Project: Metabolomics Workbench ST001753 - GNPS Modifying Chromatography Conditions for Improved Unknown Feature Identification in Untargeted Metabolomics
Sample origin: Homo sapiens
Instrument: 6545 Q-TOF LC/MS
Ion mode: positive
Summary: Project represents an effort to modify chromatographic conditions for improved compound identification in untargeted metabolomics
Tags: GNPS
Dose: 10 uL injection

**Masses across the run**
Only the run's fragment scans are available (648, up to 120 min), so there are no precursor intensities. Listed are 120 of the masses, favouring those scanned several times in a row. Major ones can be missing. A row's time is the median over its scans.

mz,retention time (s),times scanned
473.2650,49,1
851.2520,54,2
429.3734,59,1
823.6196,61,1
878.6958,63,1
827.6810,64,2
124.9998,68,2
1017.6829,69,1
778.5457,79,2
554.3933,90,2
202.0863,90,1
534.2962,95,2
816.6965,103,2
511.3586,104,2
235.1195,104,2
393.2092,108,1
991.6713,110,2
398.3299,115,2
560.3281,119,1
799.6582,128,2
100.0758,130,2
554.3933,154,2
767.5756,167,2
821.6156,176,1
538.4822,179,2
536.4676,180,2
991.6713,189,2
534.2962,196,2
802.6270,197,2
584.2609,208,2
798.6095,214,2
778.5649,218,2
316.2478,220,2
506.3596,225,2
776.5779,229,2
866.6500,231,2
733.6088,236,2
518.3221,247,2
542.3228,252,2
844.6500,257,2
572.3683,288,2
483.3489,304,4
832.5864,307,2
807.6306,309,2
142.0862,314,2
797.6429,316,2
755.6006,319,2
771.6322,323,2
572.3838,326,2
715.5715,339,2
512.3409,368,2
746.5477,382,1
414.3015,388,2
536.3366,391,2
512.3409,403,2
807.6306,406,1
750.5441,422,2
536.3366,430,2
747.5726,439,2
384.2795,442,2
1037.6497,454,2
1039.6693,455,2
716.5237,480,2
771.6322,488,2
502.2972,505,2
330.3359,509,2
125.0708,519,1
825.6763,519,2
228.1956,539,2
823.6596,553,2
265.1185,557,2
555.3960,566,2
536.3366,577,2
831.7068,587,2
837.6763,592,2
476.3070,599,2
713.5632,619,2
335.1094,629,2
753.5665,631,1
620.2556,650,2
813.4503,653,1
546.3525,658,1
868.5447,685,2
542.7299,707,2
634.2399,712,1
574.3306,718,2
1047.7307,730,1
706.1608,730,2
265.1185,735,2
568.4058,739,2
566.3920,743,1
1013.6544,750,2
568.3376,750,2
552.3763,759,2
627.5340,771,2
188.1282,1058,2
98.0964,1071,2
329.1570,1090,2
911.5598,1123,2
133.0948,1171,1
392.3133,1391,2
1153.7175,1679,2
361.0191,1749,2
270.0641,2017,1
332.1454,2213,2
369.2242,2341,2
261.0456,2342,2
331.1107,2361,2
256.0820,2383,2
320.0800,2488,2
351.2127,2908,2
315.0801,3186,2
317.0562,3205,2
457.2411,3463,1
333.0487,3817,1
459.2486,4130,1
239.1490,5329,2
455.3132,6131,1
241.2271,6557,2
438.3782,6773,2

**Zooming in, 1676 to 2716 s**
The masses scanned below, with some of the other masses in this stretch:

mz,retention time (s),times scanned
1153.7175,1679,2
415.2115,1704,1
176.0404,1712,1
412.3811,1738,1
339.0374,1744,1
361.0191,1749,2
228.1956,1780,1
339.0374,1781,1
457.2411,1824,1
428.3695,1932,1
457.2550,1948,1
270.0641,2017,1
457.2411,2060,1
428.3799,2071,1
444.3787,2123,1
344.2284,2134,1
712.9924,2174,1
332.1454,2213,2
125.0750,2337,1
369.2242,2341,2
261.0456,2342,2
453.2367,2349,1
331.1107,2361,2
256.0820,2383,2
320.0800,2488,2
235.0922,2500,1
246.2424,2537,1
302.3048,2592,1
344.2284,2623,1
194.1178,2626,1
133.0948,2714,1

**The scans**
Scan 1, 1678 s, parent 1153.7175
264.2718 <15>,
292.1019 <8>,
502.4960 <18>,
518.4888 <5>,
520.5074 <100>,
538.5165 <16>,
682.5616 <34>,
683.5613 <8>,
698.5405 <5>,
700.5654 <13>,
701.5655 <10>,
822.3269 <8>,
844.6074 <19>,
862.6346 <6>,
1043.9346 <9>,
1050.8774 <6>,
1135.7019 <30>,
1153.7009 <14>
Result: Likely formula C57H104N2O21 ([M+H]+, ion C57H105N2O21+).

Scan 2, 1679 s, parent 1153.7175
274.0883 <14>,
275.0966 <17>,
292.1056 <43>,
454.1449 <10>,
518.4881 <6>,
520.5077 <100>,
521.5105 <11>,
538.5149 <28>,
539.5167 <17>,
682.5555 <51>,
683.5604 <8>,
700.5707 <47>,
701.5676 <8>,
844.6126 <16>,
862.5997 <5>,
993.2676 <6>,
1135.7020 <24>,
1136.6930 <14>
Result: Likely formula C57H104N2O21 ([M+H]+, ion C57H105N2O21+). Estimated probability 0.92. Likely class: Sphingolipids.
Chance of each structure for C57H104N2O21 [M+H]+: GM3 d18:1/16:0, CCCCCCCCCCCCCC=CC(O)C(COC1OC(CO)C(OC2OC(CO)C(O)C(OC3(C(=O)O)CC(O)C(NC(C)=O)C(C(O)C(O)CO)O3)C2O)C(O)C1O)NC(=O)CCCCCCCCCCCCCCC: 0.51; GM3 d20:1/14:0, CCCCCCCCCCCCCCCC=CC(O)C(COC1OC(CO)C(OC2OC(CO)C(O)C(OC3(C(=O)O)CC(O)C(NC(C)=O)C(C(O)C(O)CO)O3)C2O)C(O)C1O)NC(=O)CCCCCCCCCCCCC: 0.05; CCCCCCCCCCCCCC=CC(O)C(COC1OC(CO)C(O)C(OC2OC(CO)C(O)C(OC3(C(=O)O)CC(O)C(NC(C)=O)C(C(O)C(O)CO)O3)C2O)C1O)NC(=O)CCCCCCCCCCCCCCC: 0.03; not listed: 0.41
Fragment ions: 1136.6930: C57H102NO21+ (loss of NH3); 1135.7020: C57H103N2O20+ (loss of H2O); 844.6126: C46H86NO12+; 700.5707: C40H78NO8+; 682.5555: C40H76NO7+; 454.1449: C31H20NO3+; 292.1056: C14H16N2O5+•; 275.0966: C8H19O10+

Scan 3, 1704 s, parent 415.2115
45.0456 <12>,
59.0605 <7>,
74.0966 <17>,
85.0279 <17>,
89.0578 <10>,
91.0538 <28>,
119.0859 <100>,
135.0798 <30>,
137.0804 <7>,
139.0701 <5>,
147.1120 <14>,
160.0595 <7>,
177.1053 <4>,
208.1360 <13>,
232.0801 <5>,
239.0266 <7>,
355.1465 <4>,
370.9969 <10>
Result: Small ions: 147.1120 C6H15N2O2+, 119.0859 C9H11+, 91.0538 C7H7+, 85.0279 C4H5O2+, 74.0966 C4H12N+, 59.0605 C2H7N2+. Commonly read as 91.0538 (benzyl or tropylium), though other structures fit.

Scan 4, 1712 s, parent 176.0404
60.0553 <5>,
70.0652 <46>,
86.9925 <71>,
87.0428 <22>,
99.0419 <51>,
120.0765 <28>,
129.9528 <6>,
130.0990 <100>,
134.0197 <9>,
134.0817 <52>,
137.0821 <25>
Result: No annotation.

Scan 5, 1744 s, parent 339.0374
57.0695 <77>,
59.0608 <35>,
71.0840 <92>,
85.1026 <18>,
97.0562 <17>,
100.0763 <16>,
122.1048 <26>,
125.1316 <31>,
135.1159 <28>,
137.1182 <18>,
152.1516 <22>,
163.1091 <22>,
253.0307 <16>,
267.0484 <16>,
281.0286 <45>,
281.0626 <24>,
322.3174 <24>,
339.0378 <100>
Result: Small ions: 125.1316 C9H17+, 100.0763 C5H10NO+, 59.0608 C2H7N2+, 57.0695 C4H9+.

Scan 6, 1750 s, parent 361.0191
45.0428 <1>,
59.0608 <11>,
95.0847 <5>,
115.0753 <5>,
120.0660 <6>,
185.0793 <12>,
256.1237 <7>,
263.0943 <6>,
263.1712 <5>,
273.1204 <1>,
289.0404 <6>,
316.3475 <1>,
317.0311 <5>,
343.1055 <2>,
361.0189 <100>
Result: Small ions: 120.0660 C4H10NO3+, 59.0608 C2H7N2+.

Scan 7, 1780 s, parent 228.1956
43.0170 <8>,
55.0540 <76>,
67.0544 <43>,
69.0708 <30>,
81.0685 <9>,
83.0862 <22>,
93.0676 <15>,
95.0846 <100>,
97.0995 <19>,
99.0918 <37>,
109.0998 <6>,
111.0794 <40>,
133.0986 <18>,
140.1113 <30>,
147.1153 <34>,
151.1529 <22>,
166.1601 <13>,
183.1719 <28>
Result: Likely formula C13H25NO2 ([M+H]+, ion C13H26NO2+). Estimated probability 0.79.
Fragment ions: 166.1601: C11H20N+ (loss of C2H6O2); 111.0794: C7H11O+; 109.0998: C8H13+; 95.0846: C7H11+; 83.0862: C6H11+; 69.0708: C5H9+; 67.0544: C5H7+; 55.0540: C4H7+; 43.0170: C2H3O+

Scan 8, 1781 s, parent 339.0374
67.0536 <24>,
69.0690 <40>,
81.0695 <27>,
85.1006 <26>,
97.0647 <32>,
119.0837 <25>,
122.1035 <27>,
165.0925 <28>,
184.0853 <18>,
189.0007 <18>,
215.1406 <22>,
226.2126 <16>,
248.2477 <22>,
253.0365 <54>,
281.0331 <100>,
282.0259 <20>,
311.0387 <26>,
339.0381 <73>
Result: Losses from the precursor: C3H2O3 to 253.0365. Small ions: 85.1006 C6H13+, 81.0695 C6H9+, 69.0690 C5H9+, 67.0536 C5H7+.

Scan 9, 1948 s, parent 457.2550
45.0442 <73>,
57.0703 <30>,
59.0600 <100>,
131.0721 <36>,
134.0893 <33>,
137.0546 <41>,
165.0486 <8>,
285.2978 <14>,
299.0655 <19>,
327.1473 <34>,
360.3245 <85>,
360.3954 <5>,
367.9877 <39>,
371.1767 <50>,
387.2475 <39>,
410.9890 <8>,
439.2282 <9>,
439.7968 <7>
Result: Small ions: 59.0600 C2H7N2+, 57.0703 C4H9+.

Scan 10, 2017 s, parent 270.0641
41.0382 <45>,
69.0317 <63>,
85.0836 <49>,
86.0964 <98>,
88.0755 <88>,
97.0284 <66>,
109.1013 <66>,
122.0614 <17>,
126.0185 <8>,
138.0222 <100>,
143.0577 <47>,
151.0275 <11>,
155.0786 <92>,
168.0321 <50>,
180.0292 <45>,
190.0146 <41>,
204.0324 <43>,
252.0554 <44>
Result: Ion formula C8H16NO7S+; adduct and structure open. This scan alone may not settle the call. Estimated probability 0.96.
Chance of each structure for C8H17NO8S [M+H-H2O]+: O=C(CNCCS(=O)(=O)O)C(O)C(O)C(O)CO: 0.43; O=CC(NCCS(=O)(=O)O)C(O)C(O)C(O)CO (in silico): 0.04; not listed: 0.53
Fragment ions: 204.0324: C7H10NO4S+; 180.0292: C8H6NO4+; 168.0321: C4H10NO4S+; 138.0222: C3H8NO3S+; 126.0185: C5H4NO3+; 109.1013: C8H13+; 97.0284: C5H5O2+; 88.0755: C4H10NO+; 86.0964: C5H12N+; 41.0382: C3H5+

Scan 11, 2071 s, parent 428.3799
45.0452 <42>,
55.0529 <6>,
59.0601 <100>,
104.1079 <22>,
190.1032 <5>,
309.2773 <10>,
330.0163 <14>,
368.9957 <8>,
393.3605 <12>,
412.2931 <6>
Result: Small ions: 104.1079 C5H14NO+, 59.0601 C2H7N2+. Commonly read as 104.1079 (choline), though other structures fit.

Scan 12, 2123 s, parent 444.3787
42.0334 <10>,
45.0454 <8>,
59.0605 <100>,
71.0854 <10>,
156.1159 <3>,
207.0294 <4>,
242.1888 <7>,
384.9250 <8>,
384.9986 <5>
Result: Ranked ion formulas (unconfirmed): C24H50N3O4+, score 0.52. If right, neutral C24H49N3O4, [M+H]+. Assuming C24H50N3O4+: assigned ions: 242.1888 C17H24N+, 71.0854 C5H11+, 59.0605 C2H7N2+, 42.0334 C2H4N+.

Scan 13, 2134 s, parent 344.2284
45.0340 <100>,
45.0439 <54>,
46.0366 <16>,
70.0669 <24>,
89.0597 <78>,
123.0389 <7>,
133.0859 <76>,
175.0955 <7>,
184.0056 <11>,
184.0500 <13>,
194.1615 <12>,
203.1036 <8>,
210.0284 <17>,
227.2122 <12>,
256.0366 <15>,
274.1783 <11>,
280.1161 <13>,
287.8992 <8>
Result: Small ions: 89.0597 C4H9O2+, 45.0340 C2H5O+. Commonly read as 89.0597 (polyethylene glycol unit), though other structures fit.

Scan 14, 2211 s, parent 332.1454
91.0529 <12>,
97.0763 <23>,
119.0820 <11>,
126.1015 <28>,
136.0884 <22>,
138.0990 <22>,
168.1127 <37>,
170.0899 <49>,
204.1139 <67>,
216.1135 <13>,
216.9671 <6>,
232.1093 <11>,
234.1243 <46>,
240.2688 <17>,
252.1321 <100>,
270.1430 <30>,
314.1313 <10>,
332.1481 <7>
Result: Likely formula C13H21N3O7 ([M+H]+, ion C13H22N3O7+). Estimated probability 0.95.
Chance of each structure for C13H21N3O7 [M+H]+: Cn1cnc(CC(NCC(=O)C(O)C(O)C(O)CO)C(=O)O)c1 (in silico): 0.08; Cn1cnc(CC(NCC2(O)OC(CO)C(O)C2O)C(=O)O)c1 (in silico): 0.04; not listed: 0.88
Fragment ions: 332.1481: C13H22N3O7+ (precursor); 270.1430: C12H20N3O4+ (loss of CH2O3); 234.1243: C12H16N3O2+; 232.1093: C12H14N3O2+; 216.1135: C12H14N3O+; 204.1139: C11H14N3O+; 168.1127: C8H14N3O+; 136.0884: C9H12O+•; 126.1015: C6H12N3+; 119.0820: C4H11N2O2+; 97.0763: C5H9N2+; 91.0529: C7H7+

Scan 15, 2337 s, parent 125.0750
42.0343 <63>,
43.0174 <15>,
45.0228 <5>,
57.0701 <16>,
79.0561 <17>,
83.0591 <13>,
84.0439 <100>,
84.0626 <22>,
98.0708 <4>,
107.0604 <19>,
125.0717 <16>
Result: No confident match or formula.

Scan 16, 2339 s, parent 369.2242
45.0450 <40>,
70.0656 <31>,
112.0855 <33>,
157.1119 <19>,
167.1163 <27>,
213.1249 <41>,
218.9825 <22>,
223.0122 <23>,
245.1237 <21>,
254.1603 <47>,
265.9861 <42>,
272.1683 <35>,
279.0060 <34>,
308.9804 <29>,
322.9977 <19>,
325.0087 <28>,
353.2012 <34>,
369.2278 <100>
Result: Small ions: 70.0656 C4H8N+. Commonly read as 70.0656 (proline immonium), though other structures fit.

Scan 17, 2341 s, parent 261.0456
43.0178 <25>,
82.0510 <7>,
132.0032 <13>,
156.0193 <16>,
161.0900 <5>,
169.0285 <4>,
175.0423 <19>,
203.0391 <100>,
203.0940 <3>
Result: Ranked ion formulas (unconfirmed): C9H14N2O3PS+, score 0.09. Losses from the precursor: C5H7NO3 to 132.0032. Small ions: 43.0178 C2H3O+.

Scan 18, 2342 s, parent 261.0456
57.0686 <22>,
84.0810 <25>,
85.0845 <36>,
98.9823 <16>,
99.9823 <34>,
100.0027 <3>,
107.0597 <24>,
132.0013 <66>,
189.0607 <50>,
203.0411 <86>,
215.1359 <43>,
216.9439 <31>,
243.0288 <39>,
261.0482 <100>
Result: Small ions: 107.0597 C6H7N2+, 57.0686 C4H9+.

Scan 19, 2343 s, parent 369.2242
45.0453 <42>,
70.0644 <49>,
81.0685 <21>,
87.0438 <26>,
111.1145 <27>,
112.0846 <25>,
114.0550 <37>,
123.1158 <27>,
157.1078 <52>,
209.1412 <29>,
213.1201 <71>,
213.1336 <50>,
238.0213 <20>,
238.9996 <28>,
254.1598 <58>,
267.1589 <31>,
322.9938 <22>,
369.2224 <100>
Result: Tentative composition C16H29N6O4+. Estimated probability 0.60.
Chance of each structure for C16H28N6O4 [M+H]+: H-arg-pro-pro-oh sulfate salt, NC(N)=NCCCC(N)C(=O)N1CCCC1C(=O)N1CCCC1C(=O)O: 0.43; not listed: 0.57
Fragment ions: 369.2224: C16H29N6O4+ (precursor); 254.1598: C11H20N5O2+; 213.1336: C9H17N4O2+; 213.1201: C8H15N5O2+•; 209.1412: C12H19NO2+•; 157.1078: C6H13N4O+; 123.1158: C9H15+; 114.0550: C5H8NO2+; 87.0438: C4H7O2+; 70.0644: C4H8N+

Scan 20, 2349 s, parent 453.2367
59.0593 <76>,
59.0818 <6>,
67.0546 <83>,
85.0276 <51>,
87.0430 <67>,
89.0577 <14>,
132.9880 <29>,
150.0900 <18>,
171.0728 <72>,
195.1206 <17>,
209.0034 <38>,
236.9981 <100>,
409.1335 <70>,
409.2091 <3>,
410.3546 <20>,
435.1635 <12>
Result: Small ions: 87.0430 C4H7O2+, 67.0546 C5H7+, 59.0593 C2H7N2+.

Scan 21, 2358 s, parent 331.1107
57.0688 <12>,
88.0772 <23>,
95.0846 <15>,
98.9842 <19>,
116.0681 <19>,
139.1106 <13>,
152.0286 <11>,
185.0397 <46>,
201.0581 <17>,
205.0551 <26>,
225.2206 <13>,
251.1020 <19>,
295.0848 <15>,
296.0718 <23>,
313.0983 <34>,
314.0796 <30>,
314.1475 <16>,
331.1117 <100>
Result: Tentative composition C11H20N2NaO8+. This scan alone may not settle the call. Estimated probability 0.73.
Fragment ions: 331.1117: C11H20N2NaO8+ (precursor); 313.0983: C11H18N2NaO7+ (loss of H2O); 185.0397: C3H9N2O7+; 139.1106: C9H15O+; 95.0846: C7H11+; 57.0688: C4H9+

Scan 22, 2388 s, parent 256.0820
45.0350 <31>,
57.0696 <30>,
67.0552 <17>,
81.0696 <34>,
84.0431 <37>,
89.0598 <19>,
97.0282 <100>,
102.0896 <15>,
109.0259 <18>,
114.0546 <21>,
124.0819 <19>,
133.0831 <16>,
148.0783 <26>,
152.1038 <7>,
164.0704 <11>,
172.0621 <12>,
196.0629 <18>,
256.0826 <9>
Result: Tentative composition C11H14NO6+. This scan alone may not settle the call. Estimated probability 0.88.
Fragment ions: 256.0826: C11H14NO6+ (precursor); 164.0704: C9H10NO2+ (loss of C2H4O4); 114.0546: C5H8NO2+; 97.0282: C5H5O2+; 89.0598: C4H9O2+; 84.0431: C4H6NO+; 81.0696: C6H9+; 67.0552: C5H7+; 57.0696: C4H9+

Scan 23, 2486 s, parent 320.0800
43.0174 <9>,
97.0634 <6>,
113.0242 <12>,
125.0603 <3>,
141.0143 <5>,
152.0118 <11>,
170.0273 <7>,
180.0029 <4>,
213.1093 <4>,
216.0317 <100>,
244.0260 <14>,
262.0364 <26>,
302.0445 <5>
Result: Small ions: 113.0242 C5H5O3+, 43.0174 C2H3O+.

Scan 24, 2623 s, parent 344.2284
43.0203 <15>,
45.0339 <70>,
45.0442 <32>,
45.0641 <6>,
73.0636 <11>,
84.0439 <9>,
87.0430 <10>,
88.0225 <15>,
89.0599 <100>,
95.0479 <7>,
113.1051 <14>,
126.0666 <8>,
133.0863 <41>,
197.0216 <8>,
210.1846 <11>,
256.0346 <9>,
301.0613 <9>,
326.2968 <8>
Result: heptaethylene glycol, OCCOCCOCCOCCOCCOCCOCCO; C14H30O8, [M+NH4]+. No standard was run. Estimated probability 0.92. Likely class: Organooxygen compounds.
Chance of each structure for C14H30O8 [M+NH4]+: heptaethylene glycol, OCCOCCOCCOCCOCCOCCOCCO: 0.92; not listed: 0.08
Fragment ions: 210.1846: C13H24NO+; 133.0863: C6H13O3+ (*CCOCCOCCO); 95.0479: C6H7O+; 89.0599: C4H9O2+ (*CCOCCO); 87.0430: C4H7O2+; 73.0636: C4H9O+; 45.0339: C2H5O+

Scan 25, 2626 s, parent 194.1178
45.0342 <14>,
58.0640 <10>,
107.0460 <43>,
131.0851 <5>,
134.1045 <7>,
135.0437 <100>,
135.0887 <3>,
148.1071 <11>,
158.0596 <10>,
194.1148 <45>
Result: Ion formula C11H16NO2+; adduct and structure open. Estimated probability 1.00.
Fragment ions: 135.0437: C8H7O2+ (loss of C3H9N); 131.0851: C10H11+ (loss of CH5NO2); 58.0640: C3H8N+; 45.0342: C2H5O+

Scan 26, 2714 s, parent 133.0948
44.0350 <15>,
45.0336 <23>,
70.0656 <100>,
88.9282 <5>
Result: Unassigned.

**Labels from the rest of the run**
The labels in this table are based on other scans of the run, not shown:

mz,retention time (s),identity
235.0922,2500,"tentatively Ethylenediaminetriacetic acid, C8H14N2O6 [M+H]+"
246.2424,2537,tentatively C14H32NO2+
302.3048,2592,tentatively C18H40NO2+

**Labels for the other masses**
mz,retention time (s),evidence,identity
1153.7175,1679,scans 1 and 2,probably C57H104N2O21 [M+H]+
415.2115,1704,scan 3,unlabelled
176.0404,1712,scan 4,unlabelled
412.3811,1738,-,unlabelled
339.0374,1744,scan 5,unlabelled
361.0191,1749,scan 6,unlabelled
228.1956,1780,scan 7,probably C13H25NO2 [M+H]+
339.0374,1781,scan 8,unlabelled
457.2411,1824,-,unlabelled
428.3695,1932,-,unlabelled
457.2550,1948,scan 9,unlabelled
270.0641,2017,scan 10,probably C8H16NO7S+
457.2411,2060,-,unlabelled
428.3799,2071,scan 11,unlabelled
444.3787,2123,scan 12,unlabelled
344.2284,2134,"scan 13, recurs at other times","unlabelled (perhaps background, or a peak's tail)"
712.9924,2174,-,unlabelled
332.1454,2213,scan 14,probably C13H21N3O7 [M+H]+
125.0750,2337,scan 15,unlabelled
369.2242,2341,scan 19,tentatively C16H29N6O4+
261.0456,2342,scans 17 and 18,unlabelled
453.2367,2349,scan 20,unlabelled
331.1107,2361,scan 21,tentatively C11H20N2NaO8+
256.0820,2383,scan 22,tentatively C11H14NO6+
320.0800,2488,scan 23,unlabelled
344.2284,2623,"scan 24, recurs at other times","heptaethylene glycol, C14H30O8 [M+NH4]+, usually a lab contaminant (perhaps background, or a peak's tail)"
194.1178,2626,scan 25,C11H16NO2+
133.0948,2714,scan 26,unlabelled